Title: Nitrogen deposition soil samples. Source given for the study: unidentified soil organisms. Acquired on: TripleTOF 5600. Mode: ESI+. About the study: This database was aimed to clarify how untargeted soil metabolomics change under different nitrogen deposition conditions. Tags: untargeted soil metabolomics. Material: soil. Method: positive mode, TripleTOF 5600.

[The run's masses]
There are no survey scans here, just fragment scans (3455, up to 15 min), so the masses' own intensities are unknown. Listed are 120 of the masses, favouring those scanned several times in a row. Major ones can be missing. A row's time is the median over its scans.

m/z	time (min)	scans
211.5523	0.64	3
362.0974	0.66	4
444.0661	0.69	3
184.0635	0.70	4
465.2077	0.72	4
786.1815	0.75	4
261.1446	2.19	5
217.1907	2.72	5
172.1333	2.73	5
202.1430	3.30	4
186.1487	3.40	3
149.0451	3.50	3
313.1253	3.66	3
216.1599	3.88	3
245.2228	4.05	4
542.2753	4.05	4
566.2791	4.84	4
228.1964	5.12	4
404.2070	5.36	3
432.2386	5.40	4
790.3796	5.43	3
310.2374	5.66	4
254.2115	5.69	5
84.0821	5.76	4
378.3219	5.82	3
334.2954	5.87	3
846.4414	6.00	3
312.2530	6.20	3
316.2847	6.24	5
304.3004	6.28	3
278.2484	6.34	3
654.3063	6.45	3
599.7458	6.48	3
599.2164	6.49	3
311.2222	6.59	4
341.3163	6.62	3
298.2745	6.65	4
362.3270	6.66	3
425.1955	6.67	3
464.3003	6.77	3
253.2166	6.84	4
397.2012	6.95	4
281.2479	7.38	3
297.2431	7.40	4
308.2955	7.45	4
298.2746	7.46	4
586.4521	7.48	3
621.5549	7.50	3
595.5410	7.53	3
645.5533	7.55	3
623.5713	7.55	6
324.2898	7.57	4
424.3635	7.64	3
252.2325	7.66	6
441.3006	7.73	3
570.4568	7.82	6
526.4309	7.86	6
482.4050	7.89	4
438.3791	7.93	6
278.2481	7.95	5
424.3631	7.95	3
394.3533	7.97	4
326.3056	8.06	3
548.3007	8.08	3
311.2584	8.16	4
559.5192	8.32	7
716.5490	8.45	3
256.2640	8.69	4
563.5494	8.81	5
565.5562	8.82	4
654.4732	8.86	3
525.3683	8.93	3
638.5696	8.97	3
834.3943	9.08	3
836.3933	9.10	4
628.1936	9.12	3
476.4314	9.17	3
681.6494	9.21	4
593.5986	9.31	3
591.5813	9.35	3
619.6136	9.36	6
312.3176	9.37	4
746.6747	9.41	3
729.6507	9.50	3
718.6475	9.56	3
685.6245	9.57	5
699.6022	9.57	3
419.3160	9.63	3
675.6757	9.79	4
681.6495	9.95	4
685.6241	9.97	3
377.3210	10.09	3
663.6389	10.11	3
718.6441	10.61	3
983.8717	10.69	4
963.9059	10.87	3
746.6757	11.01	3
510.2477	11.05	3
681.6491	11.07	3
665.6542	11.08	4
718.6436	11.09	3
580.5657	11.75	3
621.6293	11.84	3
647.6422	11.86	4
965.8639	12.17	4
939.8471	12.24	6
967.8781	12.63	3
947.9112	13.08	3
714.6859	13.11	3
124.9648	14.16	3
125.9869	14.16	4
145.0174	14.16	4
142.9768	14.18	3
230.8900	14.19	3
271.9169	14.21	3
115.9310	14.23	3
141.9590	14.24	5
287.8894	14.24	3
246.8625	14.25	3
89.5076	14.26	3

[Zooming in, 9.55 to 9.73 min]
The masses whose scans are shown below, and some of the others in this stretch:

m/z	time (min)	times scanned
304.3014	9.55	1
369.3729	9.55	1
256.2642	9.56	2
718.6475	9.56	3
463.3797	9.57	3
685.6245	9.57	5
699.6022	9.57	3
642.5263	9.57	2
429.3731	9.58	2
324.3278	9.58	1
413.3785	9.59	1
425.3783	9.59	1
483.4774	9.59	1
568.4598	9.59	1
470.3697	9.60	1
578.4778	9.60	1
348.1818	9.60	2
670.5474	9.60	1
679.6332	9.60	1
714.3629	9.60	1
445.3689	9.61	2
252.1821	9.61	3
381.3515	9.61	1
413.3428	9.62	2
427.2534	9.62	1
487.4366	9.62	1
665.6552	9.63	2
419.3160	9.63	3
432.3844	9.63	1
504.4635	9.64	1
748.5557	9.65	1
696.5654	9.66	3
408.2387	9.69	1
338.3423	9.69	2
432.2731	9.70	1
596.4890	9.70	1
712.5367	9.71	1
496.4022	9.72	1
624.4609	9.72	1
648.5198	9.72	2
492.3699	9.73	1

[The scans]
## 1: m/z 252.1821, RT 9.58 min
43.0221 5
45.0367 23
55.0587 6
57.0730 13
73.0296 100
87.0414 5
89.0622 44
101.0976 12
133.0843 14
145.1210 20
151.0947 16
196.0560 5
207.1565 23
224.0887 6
Best ion formula, uncertain: C11H26NO5+. Another ion of the same compound would help confirm this. Some main peaks are unassigned, so the spectrum may be mixed.

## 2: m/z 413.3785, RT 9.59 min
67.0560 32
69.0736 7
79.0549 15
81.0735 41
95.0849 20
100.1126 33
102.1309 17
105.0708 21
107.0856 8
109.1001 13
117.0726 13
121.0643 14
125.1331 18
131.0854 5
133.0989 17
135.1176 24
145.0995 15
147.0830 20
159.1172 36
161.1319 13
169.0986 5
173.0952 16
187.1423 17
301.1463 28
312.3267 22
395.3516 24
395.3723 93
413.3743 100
Best ion formula, uncertain: C29H49O+.

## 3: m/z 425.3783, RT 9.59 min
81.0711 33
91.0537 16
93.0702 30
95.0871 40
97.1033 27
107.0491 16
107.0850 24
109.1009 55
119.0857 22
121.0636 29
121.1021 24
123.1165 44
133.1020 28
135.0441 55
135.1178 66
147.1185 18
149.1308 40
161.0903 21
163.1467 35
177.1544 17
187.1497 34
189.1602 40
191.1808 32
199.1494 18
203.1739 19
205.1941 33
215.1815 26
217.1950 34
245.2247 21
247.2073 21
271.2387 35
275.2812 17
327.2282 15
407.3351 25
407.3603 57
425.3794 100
Peaks explained: 217.1950 C16H25+, 187.1497 C14H19+, 135.1178 C10H15+, 123.1165 C9H15+, 109.1009 C8H13+, 95.0871 C7H11+. The ion is C30H49O+. Estimated probability 0.99. Class: Prenol lipids.
Chance of each structure:
  Betulin, C=C(C)C1CCC2(CO)CCC3(C)C(CCC4C5(C)CCC(O)C(C)(C)C5CCC43C)C12 as [M+H-H2O]+: 0.10
  Lupenone, C=C(C)C1CCC2(C)CCC3(C)C(CCC4C5(C)CCC(=O)C(C)(C)C5CCC43C)C12 as [M+H]+: 0.04
  not listed: 0.86

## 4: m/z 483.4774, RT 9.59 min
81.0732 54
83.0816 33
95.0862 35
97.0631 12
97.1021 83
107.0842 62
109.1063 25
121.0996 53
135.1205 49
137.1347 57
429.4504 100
Assigned product ions: 429.4504 C31H57+, 97.1021 C7H13+, 95.0862 C7H11+. [M+H]+ of C31H62O3; a weak lead is omega-hydroxyhentriacontanoic acid, O=C(O)CCCCCCCCCCCCCCCCCCCCCCCCCCCCCCO or something close to it.

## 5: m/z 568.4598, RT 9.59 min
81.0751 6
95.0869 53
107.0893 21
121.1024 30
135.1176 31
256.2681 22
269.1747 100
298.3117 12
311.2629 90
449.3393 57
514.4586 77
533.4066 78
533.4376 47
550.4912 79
Low-mass fragments fit 135.1176 C10H15+, 121.1024 C9H13+, 95.0869 C7H11+.

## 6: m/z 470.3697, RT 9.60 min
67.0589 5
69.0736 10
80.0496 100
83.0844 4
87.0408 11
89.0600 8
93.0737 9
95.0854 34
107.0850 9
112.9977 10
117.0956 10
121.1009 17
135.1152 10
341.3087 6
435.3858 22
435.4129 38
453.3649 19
Low-mass fragments fit 89.0600 C4H9O2+, 80.0496 C5H6N+.

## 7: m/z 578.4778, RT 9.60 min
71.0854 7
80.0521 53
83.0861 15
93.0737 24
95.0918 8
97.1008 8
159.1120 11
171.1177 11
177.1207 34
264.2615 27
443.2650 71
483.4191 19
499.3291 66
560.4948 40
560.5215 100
Low-mass fragments fit 171.1177 C13H15+, 97.1008 C7H13+, 83.0861 C6H11+, 71.0854 C5H11+.

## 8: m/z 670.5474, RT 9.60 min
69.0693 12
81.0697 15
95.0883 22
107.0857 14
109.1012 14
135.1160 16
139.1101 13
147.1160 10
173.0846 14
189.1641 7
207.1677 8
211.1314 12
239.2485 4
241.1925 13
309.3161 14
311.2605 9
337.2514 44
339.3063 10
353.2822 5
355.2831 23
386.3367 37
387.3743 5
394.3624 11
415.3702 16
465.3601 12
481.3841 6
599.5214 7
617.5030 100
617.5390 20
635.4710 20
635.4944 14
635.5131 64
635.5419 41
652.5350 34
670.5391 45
Mass differences fit H2O to 652.5350, H2O + NH3 to 635.5131. Low-mass fragments fit 107.0857 C8H11+, 69.0693 C5H9+.

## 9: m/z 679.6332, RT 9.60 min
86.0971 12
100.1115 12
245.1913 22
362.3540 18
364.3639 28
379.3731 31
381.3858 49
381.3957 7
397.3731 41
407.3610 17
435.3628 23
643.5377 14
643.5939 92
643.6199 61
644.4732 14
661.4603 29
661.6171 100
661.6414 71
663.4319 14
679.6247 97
Low-mass fragments fit 100.1115 C6H14N+, 86.0971 C5H12N+.

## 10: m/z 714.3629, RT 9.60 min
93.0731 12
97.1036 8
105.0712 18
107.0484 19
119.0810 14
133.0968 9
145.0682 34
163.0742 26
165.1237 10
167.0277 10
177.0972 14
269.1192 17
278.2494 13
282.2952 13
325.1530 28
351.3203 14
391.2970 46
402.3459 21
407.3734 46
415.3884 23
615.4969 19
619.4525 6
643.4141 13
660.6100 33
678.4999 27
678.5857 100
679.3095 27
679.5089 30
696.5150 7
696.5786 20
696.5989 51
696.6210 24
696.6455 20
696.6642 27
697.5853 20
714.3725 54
Low-mass fragments fit 133.0968 C5H13N2O2+, 119.0810 C4H11N2O2+.

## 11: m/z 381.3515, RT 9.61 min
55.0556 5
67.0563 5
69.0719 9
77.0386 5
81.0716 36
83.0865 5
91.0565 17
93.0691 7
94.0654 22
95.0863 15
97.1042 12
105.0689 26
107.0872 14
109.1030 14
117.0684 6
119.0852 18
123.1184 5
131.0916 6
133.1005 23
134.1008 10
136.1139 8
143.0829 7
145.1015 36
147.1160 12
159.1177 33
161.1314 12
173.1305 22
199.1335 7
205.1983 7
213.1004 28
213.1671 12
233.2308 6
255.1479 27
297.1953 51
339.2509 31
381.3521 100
Low-mass fragments fit 159.1177 C12H15+, 145.1015 C11H13+, 107.0872 C8H11+, 95.0863 C7H11+, 94.0654 C6H8N+.

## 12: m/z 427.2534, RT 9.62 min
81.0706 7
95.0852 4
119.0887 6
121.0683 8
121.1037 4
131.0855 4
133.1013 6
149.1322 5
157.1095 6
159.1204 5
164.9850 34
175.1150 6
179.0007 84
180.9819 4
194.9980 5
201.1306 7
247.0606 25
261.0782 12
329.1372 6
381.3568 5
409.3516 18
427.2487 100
Low-mass fragments fit 133.1013 C10H13+, 81.0706 C6H9+.

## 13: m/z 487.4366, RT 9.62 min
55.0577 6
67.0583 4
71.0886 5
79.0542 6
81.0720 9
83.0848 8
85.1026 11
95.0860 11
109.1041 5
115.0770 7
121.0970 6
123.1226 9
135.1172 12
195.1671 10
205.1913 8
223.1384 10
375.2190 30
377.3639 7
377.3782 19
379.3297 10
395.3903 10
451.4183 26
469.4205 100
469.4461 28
The ion is C29H59O5+. Another ion of the same compound would help confirm this.

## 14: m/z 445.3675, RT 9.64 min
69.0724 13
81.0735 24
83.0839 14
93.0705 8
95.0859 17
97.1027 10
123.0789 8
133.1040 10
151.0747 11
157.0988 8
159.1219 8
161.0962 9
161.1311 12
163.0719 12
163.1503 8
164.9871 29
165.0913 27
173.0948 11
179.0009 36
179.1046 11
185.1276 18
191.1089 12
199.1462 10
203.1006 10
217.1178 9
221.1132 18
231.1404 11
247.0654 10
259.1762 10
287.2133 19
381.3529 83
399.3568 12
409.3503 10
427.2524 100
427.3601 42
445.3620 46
Best ion formula, uncertain: C29H49O3+.

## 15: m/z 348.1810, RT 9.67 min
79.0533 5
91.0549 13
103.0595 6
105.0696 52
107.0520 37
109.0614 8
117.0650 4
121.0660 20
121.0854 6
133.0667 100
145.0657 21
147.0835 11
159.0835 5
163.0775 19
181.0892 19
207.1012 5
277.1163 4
The ion is C19H26NO5+. A better scan would help confirm this. Some main peaks are unassigned, so the spectrum may be mixed.

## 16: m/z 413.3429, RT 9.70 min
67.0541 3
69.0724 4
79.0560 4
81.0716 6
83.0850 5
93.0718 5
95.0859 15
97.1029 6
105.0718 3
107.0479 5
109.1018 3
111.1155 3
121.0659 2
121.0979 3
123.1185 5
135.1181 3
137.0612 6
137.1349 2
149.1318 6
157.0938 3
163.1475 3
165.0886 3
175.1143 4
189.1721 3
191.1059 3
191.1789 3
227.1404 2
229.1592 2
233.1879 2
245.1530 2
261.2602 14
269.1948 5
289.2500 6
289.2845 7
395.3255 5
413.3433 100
The ion is C28H45O2+. A better scan would help confirm this.

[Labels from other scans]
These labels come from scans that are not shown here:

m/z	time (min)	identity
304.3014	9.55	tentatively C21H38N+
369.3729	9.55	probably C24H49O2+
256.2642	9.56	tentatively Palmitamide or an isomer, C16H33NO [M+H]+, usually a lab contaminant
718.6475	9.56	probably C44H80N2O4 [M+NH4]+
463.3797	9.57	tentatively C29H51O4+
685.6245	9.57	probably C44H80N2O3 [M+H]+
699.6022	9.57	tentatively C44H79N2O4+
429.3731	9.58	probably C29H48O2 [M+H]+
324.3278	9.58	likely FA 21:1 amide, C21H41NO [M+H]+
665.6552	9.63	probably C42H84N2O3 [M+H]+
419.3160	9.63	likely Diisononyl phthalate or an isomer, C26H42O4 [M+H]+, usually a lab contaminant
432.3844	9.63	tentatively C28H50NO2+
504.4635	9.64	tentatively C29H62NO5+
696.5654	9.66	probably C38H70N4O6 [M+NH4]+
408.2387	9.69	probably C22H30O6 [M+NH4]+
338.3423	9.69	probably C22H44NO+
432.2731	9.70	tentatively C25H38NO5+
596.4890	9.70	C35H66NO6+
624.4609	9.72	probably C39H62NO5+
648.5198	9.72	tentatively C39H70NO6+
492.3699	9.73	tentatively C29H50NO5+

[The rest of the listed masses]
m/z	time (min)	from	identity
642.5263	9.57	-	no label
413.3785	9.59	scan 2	tentatively C29H49O+
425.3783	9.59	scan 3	C30H49O+
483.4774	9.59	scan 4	tentatively omega-hydroxyhentriacontanoic acid or an isomer, C31H62O3 [M+H]+
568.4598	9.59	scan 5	no label
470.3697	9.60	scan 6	no label
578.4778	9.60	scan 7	no label
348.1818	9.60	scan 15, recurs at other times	probably C19H26NO5+ (the spectrum may be mixed) (perhaps background, or a peak's tail)
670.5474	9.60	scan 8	no label
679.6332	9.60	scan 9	no label
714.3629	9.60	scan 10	no label
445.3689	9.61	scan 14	tentatively C29H49O3+
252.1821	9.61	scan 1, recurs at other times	tentatively C11H26NO5+ (the spectrum may be mixed) (perhaps background, or a peak's tail)
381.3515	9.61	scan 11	no label
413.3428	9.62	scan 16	probably C28H45O2+
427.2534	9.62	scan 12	no label
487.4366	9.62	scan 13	probably C29H59O5+
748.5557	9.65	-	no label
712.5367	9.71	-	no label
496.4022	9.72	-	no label